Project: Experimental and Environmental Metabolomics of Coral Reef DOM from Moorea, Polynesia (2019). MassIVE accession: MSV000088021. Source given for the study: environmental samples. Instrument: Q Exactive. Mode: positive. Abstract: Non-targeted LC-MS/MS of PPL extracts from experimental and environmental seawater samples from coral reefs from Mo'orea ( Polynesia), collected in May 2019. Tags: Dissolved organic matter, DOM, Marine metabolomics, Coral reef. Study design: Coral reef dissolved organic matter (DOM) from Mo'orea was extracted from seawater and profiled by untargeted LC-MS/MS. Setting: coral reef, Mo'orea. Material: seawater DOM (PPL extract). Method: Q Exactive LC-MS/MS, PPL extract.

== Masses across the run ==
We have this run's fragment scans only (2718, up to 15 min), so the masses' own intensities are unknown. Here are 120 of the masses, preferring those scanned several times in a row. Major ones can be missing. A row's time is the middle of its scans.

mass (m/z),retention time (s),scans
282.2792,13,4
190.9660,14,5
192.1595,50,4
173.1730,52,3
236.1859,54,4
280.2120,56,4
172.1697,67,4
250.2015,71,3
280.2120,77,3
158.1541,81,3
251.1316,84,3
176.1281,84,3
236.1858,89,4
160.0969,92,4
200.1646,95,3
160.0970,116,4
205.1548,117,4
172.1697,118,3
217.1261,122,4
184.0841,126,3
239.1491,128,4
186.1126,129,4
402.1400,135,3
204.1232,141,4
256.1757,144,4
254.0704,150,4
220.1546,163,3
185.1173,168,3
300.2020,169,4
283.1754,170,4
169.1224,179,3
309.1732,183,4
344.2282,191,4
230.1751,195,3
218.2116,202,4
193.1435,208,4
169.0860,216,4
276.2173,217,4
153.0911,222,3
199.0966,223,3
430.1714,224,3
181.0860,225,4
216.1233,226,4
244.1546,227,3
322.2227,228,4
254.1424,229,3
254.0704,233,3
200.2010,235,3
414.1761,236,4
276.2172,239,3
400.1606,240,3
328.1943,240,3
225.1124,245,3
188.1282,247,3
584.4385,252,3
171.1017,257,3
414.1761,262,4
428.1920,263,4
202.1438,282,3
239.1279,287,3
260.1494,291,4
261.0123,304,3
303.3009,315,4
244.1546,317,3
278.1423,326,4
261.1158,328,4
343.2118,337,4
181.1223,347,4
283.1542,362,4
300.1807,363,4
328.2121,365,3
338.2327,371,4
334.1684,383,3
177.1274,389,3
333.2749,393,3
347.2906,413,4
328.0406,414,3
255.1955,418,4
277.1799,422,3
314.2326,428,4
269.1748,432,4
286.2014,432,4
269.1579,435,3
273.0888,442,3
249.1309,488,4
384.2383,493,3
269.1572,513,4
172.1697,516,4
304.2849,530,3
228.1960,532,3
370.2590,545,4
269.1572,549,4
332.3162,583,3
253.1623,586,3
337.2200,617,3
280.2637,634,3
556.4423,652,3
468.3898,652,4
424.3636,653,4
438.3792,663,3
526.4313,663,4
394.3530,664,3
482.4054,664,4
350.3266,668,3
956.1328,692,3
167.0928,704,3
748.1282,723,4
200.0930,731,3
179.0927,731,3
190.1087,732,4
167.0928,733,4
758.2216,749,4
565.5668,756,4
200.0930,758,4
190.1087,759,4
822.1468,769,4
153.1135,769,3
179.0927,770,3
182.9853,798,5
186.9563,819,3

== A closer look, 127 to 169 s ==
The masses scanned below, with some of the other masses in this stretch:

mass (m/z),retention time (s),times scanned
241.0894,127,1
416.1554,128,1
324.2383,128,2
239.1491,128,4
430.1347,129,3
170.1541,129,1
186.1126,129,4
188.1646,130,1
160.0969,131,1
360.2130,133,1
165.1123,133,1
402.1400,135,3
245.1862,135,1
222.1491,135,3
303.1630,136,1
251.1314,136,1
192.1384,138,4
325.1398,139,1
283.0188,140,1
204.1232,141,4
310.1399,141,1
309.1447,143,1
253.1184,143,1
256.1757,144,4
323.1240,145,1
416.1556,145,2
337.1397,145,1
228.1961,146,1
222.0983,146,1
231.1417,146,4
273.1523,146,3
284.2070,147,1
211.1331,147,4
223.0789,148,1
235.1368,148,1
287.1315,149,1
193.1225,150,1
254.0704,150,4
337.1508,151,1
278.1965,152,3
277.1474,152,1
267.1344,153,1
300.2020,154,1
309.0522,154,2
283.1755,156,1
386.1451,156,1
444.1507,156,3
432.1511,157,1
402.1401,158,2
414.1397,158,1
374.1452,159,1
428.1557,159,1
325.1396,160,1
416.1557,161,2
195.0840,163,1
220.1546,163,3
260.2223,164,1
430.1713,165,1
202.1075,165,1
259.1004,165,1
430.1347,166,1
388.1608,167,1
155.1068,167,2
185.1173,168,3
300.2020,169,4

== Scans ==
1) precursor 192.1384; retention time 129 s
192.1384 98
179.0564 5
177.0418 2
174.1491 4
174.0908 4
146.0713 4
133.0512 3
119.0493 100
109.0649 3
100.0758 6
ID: Composition C12H18NO+; not identified further.
Peaks: m/z 100.0758 C5H10NO+ (C7H8 lost); m/z 119.0493 C8H7O+ (C4H11N lost); m/z 192.1384 C12H18NO+ precursor

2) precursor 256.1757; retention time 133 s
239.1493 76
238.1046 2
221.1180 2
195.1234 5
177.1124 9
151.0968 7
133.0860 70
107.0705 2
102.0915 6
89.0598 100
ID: pentaethylene glycol, OCCOCCOCCOCCOCCO; C10H22O6, [M+NH4]+. No standard was run.
Candidates for C10H22O6 [M+NH4]+, with the chance of each: pentaethylene glycol, OCCOCCOCCOCCOCCO, p=0.91; something else, p=0.09
Peaks: m/z 89.0598 C4H9O2+ (piece *CCOCCO); m/z 133.0860 C6H13O3+ (piece *CCOCCOCCO); m/z 151.0968 C6H15O4+ (piece *OCCOCCOCCO); m/z 177.1124 C8H17O4+ (piece *CCOCCOCCOCCO); m/z 195.1234 C8H19O5+ (piece *OCCOCCOCCOCCO); m/z 239.1493 C10H23O6+ (NH3 lost)

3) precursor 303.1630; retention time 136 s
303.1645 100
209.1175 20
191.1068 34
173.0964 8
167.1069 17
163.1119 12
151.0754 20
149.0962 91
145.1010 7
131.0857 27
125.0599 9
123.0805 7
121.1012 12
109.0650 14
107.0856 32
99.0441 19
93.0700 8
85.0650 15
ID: Ranked ion formulas (unconfirmed): C15H27O4S+ 0.83. If right, neutral C15H26O4S, [M+H]+. Assuming C15H27O4S+: fragments: 209.1175 C12H17O3+, 191.1068 C12H15O2+, 173.0964 C12H13O+, 167.1069 C10H15O2+, 163.1119 C11H15O+, 151.0754 C9H11O2+, 149.0962 C10H13O+, 145.1010 C11H13+, 131.0857 C10H11+, 125.0599 C7H9O2+, 109.0650 C7H9O+, 107.0856 C8H11+, 99.0441 C5H7O2+, 93.0700 C7H9+, 85.0650 C5H9O+.

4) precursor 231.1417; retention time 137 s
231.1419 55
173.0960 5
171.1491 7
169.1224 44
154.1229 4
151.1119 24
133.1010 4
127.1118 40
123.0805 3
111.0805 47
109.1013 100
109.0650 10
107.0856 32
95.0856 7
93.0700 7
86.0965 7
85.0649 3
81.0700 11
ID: Composition C12H23O2S+; not identified further.
Peaks: m/z 81.0700 C6H9+; m/z 93.0700 C7H9+; m/z 95.0856 C7H11+; m/z 107.0856 C8H11+; m/z 109.0650 C7H9O+; m/z 109.1013 C8H13+; m/z 111.0805 C7H11O+; m/z 127.1118 C8H15O+; m/z 133.1010 C10H13+; m/z 151.1119 C10H15O+; m/z 169.1224 C10H17O2+ (C2H6S lost); m/z 231.1419 C12H23O2S+ precursor

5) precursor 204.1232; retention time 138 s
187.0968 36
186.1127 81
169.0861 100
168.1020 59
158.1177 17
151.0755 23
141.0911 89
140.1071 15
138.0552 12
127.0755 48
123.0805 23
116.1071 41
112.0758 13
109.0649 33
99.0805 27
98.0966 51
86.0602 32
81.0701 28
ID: Composition C9H18NO4+; not identified further.
Peaks: m/z 81.0701 C6H9+; m/z 86.0602 C4H8NO+; m/z 98.0966 C6H12N+; m/z 99.0805 C6H11O+; m/z 109.0649 C7H9O+; m/z 112.0758 C6H10NO+ (C3H8O3 lost); m/z 116.1071 C6H14NO+ (C3H4O3 lost); m/z 127.0755 C7H11O2+ (C2H7NO2 lost); m/z 138.0552 C7H8NO2+; m/z 140.1071 C8H14NO+ (CH2O2 + H2O lost); m/z 141.0911 C8H13O2+ (CH5NO2 lost); m/z 151.0755 C9H11O2+ (2 H2O + NH3 lost); m/z 158.1177 C8H16NO2+ (CH2O2 lost); m/z 168.1020 C9H14NO2+ (2 H2O lost); m/z 169.0861 C9H13O3+ (H2O + NH3 lost); m/z 186.1127 C9H16NO3+ (H2O lost); m/z 187.0968 C9H15O4+ (NH3 lost)

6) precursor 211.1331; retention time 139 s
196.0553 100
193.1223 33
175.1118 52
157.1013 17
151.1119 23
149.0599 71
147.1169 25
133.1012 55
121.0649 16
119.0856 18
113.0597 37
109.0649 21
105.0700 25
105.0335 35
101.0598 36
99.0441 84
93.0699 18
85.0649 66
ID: Likely formula C12H18O3 ([M+H]+, ion C12H19O3+).
Peaks: m/z 85.0649 C5H9O+; m/z 93.0699 C7H9+; m/z 99.0441 C5H7O2+; m/z 101.0598 C5H9O2+; m/z 105.0335 C7H5O+; m/z 105.0700 C8H9+; m/z 109.0649 C7H9O+; m/z 113.0597 C6H9O2+ (C6H10O lost); m/z 119.0856 C9H11+ (C3H8O3 lost); m/z 121.0649 C8H9O+ (C4H10O2 lost); m/z 133.1012 C10H13+ (C2H6O3 lost); m/z 147.1169 C11H15+ (CH2O2 + H2O lost); m/z 149.0599 C9H9O2+; m/z 151.1119 C10H15O+ (C2H4O2 lost); m/z 157.1013 C12H13+ (3 H2O lost); m/z 175.1118 C12H15O+ (2 H2O lost); m/z 193.1223 C12H17O2+ (H2O lost)

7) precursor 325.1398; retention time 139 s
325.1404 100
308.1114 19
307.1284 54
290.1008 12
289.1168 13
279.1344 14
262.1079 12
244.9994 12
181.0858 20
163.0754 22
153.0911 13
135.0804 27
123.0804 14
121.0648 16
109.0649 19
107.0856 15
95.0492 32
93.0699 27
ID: Composition C15H21N2O6+; not identified further.
Peaks: m/z 93.0699 C7H9+; m/z 95.0492 C6H7O+; m/z 107.0856 C8H11+; m/z 109.0649 C7H9O+; m/z 121.0648 C8H9O+; m/z 135.0804 C9H11O+; m/z 153.0911 C9H13O2+; m/z 163.0754 C10H11O2+; m/z 181.0858 C10H13O3+; m/z 262.1079 C14H16NO4+ (CH5NO2 lost); m/z 279.1344 C14H19N2O4+ (CH2O2 lost); m/z 307.1284 C15H19N2O5+ (H2O lost); m/z 325.1404 C15H21N2O6+ precursor

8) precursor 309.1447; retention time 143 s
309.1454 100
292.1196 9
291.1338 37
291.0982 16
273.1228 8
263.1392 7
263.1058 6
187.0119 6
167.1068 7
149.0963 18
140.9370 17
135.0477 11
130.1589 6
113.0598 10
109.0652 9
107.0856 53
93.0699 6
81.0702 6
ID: Likely formula C15H20N2O5 ([M+H]+, ion C15H21N2O5+).
Peaks: m/z 81.0702 C6H9+; m/z 93.0699 C7H9+; m/z 107.0856 C8H11+; m/z 109.0652 C7H9O+; m/z 113.0598 C6H9O2+; m/z 149.0963 C10H13O+; m/z 167.1068 C10H15O2+; m/z 263.1392 C14H19N2O3+ (CH2O2 lost); m/z 273.1228 C15H17N2O3+ (2 H2O lost); m/z 291.1338 C15H19N2O4+ (H2O lost); m/z 309.1454 C15H21N2O5+ precursor

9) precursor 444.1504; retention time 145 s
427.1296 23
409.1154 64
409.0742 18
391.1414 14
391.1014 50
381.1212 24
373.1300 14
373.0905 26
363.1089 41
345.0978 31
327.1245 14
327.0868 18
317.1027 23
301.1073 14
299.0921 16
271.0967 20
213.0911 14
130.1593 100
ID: Composition C19H26NO11+; not identified further.
Peaks: m/z 213.0911 C14H13O2+; m/z 271.0967 C16H15O4+; m/z 299.0921 C17H15O5+; m/z 301.1073 C17H17O5+; m/z 317.1027 C17H17O6+; m/z 327.0868 C18H15O6+; m/z 345.0978 C18H17O7+; m/z 363.1089 C18H19O8+; m/z 391.1014 C19H19O9+ (2 H2O + NH3 lost)

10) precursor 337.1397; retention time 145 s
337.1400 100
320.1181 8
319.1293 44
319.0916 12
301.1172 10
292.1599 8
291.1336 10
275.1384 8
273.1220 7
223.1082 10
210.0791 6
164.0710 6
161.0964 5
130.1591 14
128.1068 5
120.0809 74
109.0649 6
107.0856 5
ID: Composition C16H21N2O6+; not identified further.
Peaks: m/z 107.0856 C8H11+; m/z 109.0649 C7H9O+; m/z 120.0809 C8H10N+; m/z 128.1068 C7H14NO+; m/z 161.0964 C11H13O+; m/z 164.0710 C9H10NO2+; m/z 223.1082 C11H15N2O3+; m/z 275.1384 C15H19N2O3+ (CH2O3 lost); m/z 291.1336 C15H19N2O4+ (CH2O2 lost); m/z 319.1293 C16H19N2O5+ (H2O lost); m/z 337.1400 C16H21N2O6+ precursor

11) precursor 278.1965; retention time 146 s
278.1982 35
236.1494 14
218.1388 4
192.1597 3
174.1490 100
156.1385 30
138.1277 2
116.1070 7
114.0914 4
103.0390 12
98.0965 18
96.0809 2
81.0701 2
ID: Composition C13H28NO5+; not identified further.
Peaks: m/z 98.0965 C6H12N+; m/z 103.0390 C4H7O3+; m/z 114.0914 C6H12NO+; m/z 116.1070 C6H14NO+; m/z 156.1385 C9H18NO+; m/z 174.1490 C9H20NO2+; m/z 236.1494 C10H22NO5+ (C3H6 lost); m/z 278.1982 C13H28NO5+ precursor

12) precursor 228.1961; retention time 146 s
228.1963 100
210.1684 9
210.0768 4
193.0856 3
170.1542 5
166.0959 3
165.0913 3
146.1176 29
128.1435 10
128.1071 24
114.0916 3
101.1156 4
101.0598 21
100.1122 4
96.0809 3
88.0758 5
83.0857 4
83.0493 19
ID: Composition C13H26NO2+; not identified further.
Peaks: m/z 83.0493 C5H7O+; m/z 83.0857 C6H11+; m/z 88.0758 C4H10NO+; m/z 96.0809 C6H10N+; m/z 100.1122 C6H14N+; m/z 101.0598 C5H9O2+; m/z 114.0916 C6H12NO+; m/z 128.1071 C7H14NO+; m/z 128.1435 C8H18N+; m/z 146.1176 C7H16NO2+ (C6H10 lost); m/z 170.1542 C10H20NO+ (C3H6O lost); m/z 228.1963 C13H26NO2+ precursor

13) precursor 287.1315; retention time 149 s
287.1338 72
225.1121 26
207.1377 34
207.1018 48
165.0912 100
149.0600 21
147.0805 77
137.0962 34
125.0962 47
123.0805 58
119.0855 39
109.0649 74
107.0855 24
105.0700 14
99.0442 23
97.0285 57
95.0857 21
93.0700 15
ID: Ranked ion formulas (unconfirmed): C14H23O4S+ 0.87. Assuming C14H23O4S+: assigned product ions: 225.1121 C12H17O4+, 207.1377 C13H19O2+, 207.1018 C12H15O3+, 165.0912 C10H13O2+, 149.0600 C9H9O2+, 147.0805 C10H11O+, 137.0962 C9H13O+, 125.0962 C8H13O+, 119.0855 C9H11+, 109.0649 C7H9O+, 107.0855 C8H11+, 105.0700 C8H9+, 99.0442 C5H7O2+, 97.0285 C5H5O2+, 95.0857 C7H11+, 93.0700 C7H9+.

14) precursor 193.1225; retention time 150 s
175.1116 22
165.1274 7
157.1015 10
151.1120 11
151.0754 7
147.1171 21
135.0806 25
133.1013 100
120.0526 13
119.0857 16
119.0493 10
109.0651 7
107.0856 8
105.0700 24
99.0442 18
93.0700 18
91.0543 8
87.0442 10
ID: Composition C12H17O2+; not identified further.
Peaks: m/z 87.0442 C4H7O2+; m/z 91.0543 C7H7+; m/z 93.0700 C7H9+; m/z 99.0442 C5H7O2+ (C7H10 lost); m/z 105.0700 C8H9+ (C4H8O2 lost); m/z 107.0856 C8H11+ (C4H6O2 lost); m/z 109.0651 C7H9O+ (C5H8O lost); m/z 119.0493 C8H7O+ (C4H10O lost); m/z 119.0857 C9H11+ (C3H6O2 lost); m/z 133.1013 C10H13+ (C2H4O2 lost); m/z 135.0806 C9H11O+ (C3H6O lost); m/z 147.1171 C11H15+ (CH2O2 lost); m/z 151.0754 C9H11O2+ (C3H6 lost); m/z 151.1120 C10H15O+ (C2H2O lost); m/z 157.1015 C12H13+ (2 H2O lost); m/z 165.1274 C11H17O+ (CO lost); m/z 175.1116 C12H15O+ (H2O lost)

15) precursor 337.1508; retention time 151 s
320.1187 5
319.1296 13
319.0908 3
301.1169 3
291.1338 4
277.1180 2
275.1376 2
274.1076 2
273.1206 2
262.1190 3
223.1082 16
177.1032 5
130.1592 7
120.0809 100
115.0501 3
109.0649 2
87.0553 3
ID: Likely formula C15H20N4O5 ([M+H]+, ion C15H21N4O5+).
Candidates for C15H20N4O5 [M+H]+, with the chance of each: NCC(=O)NCC(=O)NCC(=O)NC(Cc1ccccc1)C(=O)O (in silico), p=0.22; something else, p=0.78
Peaks: m/z 120.0809 C8H10N+; m/z 177.1032 C10H13N2O+; m/z 223.1082 C11H15N2O3+

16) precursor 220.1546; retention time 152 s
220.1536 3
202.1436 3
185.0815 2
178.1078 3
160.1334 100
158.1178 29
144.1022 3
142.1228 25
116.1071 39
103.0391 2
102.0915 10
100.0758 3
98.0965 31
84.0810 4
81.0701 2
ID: Composition C10H22NO4+; not identified further.
Peaks: m/z 98.0965 C6H12N+; m/z 102.0915 C5H12NO+; m/z 116.1071 C6H14NO+; m/z 142.1228 C8H16NO+ (C2H6O3 lost); m/z 158.1178 C8H16NO2+ (C2H6O2 lost); m/z 160.1334 C8H18NO2+ (C2H4O2 lost); m/z 220.1536 C10H22NO4+ precursor

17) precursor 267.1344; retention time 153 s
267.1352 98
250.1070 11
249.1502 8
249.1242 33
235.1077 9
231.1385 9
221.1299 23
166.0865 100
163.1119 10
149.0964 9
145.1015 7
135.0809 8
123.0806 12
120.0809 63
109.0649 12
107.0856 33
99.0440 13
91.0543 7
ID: Likely formula C13H18N2O4 ([M+H]+, ion C13H19N2O4+).
Peaks: m/z 91.0543 C7H7+; m/z 99.0440 C5H7O2+; m/z 107.0856 C8H11+; m/z 109.0649 C7H9O+; m/z 120.0809 C8H10N+; m/z 135.0809 C9H11O+; m/z 145.1015 C11H13+; m/z 149.0964 C10H13O+; m/z 163.1119 C11H15O+; m/z 166.0865 C9H12NO2+; m/z 235.1077 C12H15N2O3+ (CH4O lost); m/z 249.1242 C13H17N2O3+ (H2O lost); m/z 250.1070 C13H16NO4+ (NH3 lost); m/z 267.1352 C13H19N2O4+ precursor

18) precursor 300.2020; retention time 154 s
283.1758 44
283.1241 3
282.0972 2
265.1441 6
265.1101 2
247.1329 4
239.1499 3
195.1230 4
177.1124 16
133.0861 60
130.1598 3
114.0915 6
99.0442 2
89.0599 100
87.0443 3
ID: Hexaethylene glycol, OCCOCCOCCOCCOCCOCCO; C12H26O7, [M+NH4]+. No standard was run. Class: Organooxygen compounds.
Candidates for C12H26O7 [M+NH4]+, with the chance of each: Hexaethylene glycol, OCCOCCOCCOCCOCCOCCO, p=0.93; something else, p=0.07
Peaks: m/z 89.0599 C4H9O2+ (piece *CCOCCO); m/z 133.0861 C6H13O3+ (piece *CCOCCOCCO); m/z 283.1758 C12H27O7+ (NH3 lost)

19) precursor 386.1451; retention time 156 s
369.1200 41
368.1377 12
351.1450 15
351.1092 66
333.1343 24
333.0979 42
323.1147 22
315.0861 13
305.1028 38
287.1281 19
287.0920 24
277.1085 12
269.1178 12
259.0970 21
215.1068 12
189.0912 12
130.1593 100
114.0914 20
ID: Composition C17H24NO9+; not identified further.

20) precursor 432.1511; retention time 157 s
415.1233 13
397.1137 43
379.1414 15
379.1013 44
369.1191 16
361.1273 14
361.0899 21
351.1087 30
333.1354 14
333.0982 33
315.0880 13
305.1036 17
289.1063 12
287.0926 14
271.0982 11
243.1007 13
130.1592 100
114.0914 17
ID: Composition C18H26NO11+; not identified further.
Peaks: m/z 287.0926 C16H15O5+; m/z 333.0982 C17H17O7+; m/z 351.1087 C17H19O8+; m/z 369.1191 C17H21O9+ (CH5NO2 lost); m/z 397.1137 C18H21O10+ (H2O + NH3 lost); m/z 415.1233 C18H23O11+ (NH3 lost)

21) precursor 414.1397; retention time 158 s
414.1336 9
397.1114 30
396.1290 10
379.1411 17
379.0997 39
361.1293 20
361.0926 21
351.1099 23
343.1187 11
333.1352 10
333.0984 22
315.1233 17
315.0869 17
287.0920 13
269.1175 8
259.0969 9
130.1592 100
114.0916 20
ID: Composition C18H24NO10+; not identified further.

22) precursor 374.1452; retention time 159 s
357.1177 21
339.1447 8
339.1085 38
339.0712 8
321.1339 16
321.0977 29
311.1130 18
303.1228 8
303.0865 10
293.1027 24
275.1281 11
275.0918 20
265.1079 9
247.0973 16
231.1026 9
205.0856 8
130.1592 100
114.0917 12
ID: Composition C16H24NO9+; not identified further.
Peaks: m/z 205.0856 C12H13O3+; m/z 231.1026 C14H15O3+; m/z 247.0973 C14H15O4+; m/z 265.1079 C14H17O5+; m/z 275.0918 C15H15O5+; m/z 293.1027 C15H17O6+; m/z 303.0865 C16H15O6+; m/z 311.1130 C15H19O7+ (CH5NO2 lost); m/z 321.0977 C16H17O7+ (2 H2O + NH3 lost); m/z 339.1085 C16H19O8+ (H2O + NH3 lost); m/z 357.1177 C16H21O9+ (NH3 lost)

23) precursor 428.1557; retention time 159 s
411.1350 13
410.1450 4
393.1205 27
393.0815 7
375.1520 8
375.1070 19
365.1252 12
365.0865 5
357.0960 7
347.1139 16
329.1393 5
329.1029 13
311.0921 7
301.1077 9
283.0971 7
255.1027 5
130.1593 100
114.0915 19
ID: Composition C19H26NO10+; not identified further.
Peaks: m/z 255.1027 C16H15O3+; m/z 283.0971 C17H15O4+; m/z 301.1077 C17H17O5+; m/z 311.0921 C18H15O5+; m/z 329.1029 C18H17O6+; m/z 347.1139 C18H19O7+; m/z 357.0960 C19H17O7+; m/z 365.0865 C17H17O9+; m/z 375.1070 C19H19O8+ (2 H2O + NH3 lost); m/z 410.1450 C19H24NO9+ (H2O lost)

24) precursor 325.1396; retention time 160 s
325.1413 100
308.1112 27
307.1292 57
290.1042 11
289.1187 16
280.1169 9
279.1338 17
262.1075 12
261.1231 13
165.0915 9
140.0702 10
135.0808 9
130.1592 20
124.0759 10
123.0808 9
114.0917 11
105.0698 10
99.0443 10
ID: Likely formula C15H20N2O6 ([M+H]+, ion C15H21N2O6+).
Candidates for C15H20N2O6 [M+H]+, with the chance of each: O=C(O)CCCCCN=CC=C1C=C(C(=O)O)NC(C(=O)O)C1 (in silico), p=0.12; CC12C(=O)N(C(CCC(N)=O)C(=O)O)C(=O)C1(C)C1CCC2O1, p=0.11; NC(CCCCNC1=CC(=O)C(=O)C=C1CCC(=O)O)C(=O)O, p=0.06; something else, p=0.71
Peaks: m/z 99.0443 C5H7O2+; m/z 105.0698 C8H9+; m/z 114.0917 C6H12NO+; m/z 124.0759 C7H10NO+; m/z 135.0808 C9H11O+; m/z 140.0702 C7H10NO2+; m/z 165.0915 C10H13O2+; m/z 261.1231 C14H17N2O3+ (CH2O2 + H2O lost); m/z 262.1075 C14H16NO4+ (CH5NO2 lost); m/z 279.1338 C14H19N2O4+ (CH2O2 lost); m/z 289.1187 C15H17N2O4+ (2 H2O lost); m/z 307.1292 C15H19N2O5+ (H2O lost); m/z 325.1413 C15H21N2O6+ precursor

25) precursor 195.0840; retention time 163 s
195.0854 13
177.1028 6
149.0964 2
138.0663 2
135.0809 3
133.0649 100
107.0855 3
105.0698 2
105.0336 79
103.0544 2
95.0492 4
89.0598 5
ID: Likely formula C11H15OS ([M]+, ion C11H15OS+).
Candidates, with the chance of each: C[S+](C)CCC(=O)c1ccccc1 as [M]+ (in silico), p=0.21; 3-ethylsulfanyl-1-phenylpropan-1-one, CCSCCC(=O)c1ccccc1 as [M+H]+, p=0.03; something else, p=0.76
Peaks: m/z 95.0492 C6H7O+; m/z 105.0336 C7H5O+ (C4H10S lost); m/z 133.0649 C9H9O+ (C2H6S lost); m/z 195.0854 C11H15OS+ precursor

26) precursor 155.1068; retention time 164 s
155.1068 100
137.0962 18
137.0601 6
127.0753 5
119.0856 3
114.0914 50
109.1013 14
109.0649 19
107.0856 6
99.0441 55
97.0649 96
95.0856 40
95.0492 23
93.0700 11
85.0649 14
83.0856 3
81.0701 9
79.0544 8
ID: Likely formula C9H14O2 ([M+H]+, ion C9H15O2+).
Peaks: m/z 79.0544 C6H7+ (C3H8O2 lost); m/z 81.0701 C6H9+ (C3H6O2 lost); m/z 85.0649 C5H9O+ (C4H6O lost); m/z 93.0700 C7H9+ (C2H6O2 lost); m/z 95.0492 C6H7O+ (C3H8O lost); m/z 95.0856 C7H11+ (C2H4O2 lost); m/z 97.0649 C6H9O+ (C3H6O lost); m/z 99.0441 C5H7O2+ (C4H8 lost); m/z 107.0856 C8H11+ (CH4O2 lost); m/z 109.0649 C7H9O+ (C2H6O lost); m/z 109.1013 C8H13+ (CH2O2 lost); m/z 127.0753 C7H11O2+ (C2H4 lost); m/z 137.0962 C9H13O+ (H2O lost); m/z 155.1068 C9H15O2+ precursor

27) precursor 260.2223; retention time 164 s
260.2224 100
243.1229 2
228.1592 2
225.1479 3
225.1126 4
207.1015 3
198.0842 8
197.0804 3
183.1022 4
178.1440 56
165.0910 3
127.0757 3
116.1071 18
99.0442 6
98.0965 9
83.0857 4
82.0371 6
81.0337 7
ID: Likely formula C14H29NO3 ([M+H]+, ion C14H30NO3+).
Peaks: m/z 81.0337 C5H5O+; m/z 83.0857 C6H11+; m/z 98.0965 C6H12N+; m/z 99.0442 C5H7O2+; m/z 116.1071 C6H14NO+; m/z 127.0757 C7H11O2+; m/z 178.1440 C8H20NO3+ (C6H10 lost); m/z 260.2224 C14H30NO3+ precursor

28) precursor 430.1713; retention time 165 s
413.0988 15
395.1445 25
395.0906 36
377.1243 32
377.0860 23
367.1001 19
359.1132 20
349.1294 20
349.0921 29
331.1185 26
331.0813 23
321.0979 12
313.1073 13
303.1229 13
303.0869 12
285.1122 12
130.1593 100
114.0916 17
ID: Composition C19H28NO10+; not identified further.
Peaks: m/z 285.1122 C17H17O4+; m/z 303.0869 C16H15O6+; m/z 303.1229 C17H19O5+; m/z 313.1073 C18H17O5+; m/z 321.0979 C16H17O7+; m/z 331.0813 C17H15O7+; m/z 331.1185 C18H19O6+; m/z 349.0921 C17H17O8+; m/z 349.1294 C18H21O7+; m/z 359.1132 C19H19O7+; m/z 377.1243 C19H21O8+ (2 H2O + NH3 lost)

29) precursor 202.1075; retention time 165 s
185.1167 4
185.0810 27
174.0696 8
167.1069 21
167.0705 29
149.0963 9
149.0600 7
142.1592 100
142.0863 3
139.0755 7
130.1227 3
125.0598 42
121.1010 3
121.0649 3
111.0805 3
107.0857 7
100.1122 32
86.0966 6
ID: Composition C9H16NO4+; not identified further.
Peaks: m/z 107.0857 C8H11+ (CH5NO4 lost); m/z 125.0598 C7H9O2+ (C2H7NO2 lost); m/z 139.0755 C8H11O2+ (CH5NO2 lost); m/z 149.0600 C9H9O2+ (2 H2O + NH3 lost); m/z 167.0705 C9H11O3+ (H2O + NH3 lost); m/z 185.0810 C9H13O4+ (NH3 lost)

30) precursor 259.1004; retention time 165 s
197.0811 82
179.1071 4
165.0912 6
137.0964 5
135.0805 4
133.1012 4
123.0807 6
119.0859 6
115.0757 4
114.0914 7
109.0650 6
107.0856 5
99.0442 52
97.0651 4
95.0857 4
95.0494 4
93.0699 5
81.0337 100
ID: Ranked ion formulas (unconfirmed): C12H19O4S+ 0.68. Assuming C12H19O4S+: fragment formulas: 197.0811 C10H13O4+, 179.1071 C11H15O2+, 165.0912 C10H13O2+, 137.0964 C9H13O+, 119.0859 C9H11+, 109.0650 C7H9O+, 107.0856 C8H11+, 99.0442 C5H7O2+, 93.0699 C7H9+, 81.0337 C5H5O+.

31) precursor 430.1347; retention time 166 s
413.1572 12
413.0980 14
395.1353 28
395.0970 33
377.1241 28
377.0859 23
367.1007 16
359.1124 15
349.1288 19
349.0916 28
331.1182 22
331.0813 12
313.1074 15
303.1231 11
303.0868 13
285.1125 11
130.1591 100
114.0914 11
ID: Likely formula C18H20O11 ([M+NH4]+, ion C18H24NO11+).

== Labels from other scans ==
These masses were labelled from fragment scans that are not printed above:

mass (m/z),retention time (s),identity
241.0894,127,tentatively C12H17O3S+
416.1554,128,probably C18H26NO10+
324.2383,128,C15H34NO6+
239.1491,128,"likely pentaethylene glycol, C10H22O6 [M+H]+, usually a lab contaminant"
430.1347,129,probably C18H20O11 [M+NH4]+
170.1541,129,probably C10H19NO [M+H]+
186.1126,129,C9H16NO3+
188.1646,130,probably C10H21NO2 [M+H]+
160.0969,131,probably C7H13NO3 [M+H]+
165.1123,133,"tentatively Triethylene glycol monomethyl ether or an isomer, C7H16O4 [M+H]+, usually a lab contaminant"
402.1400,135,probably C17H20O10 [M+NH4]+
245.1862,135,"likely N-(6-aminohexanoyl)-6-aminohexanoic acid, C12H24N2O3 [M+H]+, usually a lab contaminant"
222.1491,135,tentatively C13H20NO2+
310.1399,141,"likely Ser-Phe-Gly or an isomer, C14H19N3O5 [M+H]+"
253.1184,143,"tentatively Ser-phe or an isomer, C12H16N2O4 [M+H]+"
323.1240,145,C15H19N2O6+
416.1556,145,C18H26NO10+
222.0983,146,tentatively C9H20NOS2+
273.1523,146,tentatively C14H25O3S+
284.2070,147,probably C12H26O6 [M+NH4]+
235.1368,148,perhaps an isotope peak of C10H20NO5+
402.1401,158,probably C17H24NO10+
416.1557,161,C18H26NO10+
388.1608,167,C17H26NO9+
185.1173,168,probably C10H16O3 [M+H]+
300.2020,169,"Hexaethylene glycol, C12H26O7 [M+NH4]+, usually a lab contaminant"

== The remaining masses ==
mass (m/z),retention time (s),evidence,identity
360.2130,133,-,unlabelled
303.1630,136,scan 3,unlabelled
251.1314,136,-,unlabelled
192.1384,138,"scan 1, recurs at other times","C12H18NO+ (perhaps background, or a peak's tail)"
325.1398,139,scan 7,C15H21N2O6+
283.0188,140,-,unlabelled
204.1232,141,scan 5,C9H18NO4+
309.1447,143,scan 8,probably C15H20N2O5 [M+H]+
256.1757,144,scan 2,"pentaethylene glycol, C10H22O6 [M+NH4]+, usually a lab contaminant"
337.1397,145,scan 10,C16H21N2O6+
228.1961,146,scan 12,C13H26NO2+
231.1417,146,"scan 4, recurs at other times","C12H23O2S+ (perhaps background, or a peak's tail)"
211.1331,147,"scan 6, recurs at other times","probably C12H18O3 [M+H]+ (perhaps background, or a peak's tail)"
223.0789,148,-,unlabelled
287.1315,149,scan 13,unlabelled
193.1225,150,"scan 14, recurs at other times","C12H17O2+ (perhaps background, or a peak's tail)"
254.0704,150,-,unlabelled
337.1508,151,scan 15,probably C15H20N4O5 [M+H]+
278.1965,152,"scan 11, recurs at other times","C13H28NO5+ (perhaps background, or a peak's tail)"
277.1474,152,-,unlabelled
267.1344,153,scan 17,probably C13H18N2O4 [M+H]+
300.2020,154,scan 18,"Hexaethylene glycol, C12H26O7 [M+NH4]+, usually a lab contaminant"
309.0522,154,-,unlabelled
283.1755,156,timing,"probably [M+H]+ of the molecule that gives 300.2020 (Hexaethylene glycol), usually a lab contaminant"
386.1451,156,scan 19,probably C17H24NO9+
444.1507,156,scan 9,C19H26NO11+
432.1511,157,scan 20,C18H26NO11+
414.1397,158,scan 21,probably C18H24NO10+
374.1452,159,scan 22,C16H24NO9+
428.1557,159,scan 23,C19H26NO10+
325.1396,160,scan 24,probably C15H20N2O6 [M+H]+
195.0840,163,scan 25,probably C11H15OS [M]+
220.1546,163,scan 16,C10H22NO4+
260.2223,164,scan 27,probably C14H29NO3 [M+H]+
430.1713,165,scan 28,C19H28NO10+
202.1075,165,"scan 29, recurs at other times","C9H16NO4+ (perhaps background, or a peak's tail)"
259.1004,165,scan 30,unlabelled
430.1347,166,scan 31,probably C18H20O11 [M+NH4]+
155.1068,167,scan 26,probably C9H14O2 [M+H]+

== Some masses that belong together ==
- At 154 s, 2 masses probably come from one molecule, Hexaethylene glycol (C12H26O7), usually a lab contaminant: 300.2020 [M+NH4]+ and 283.1755 [M+H]+.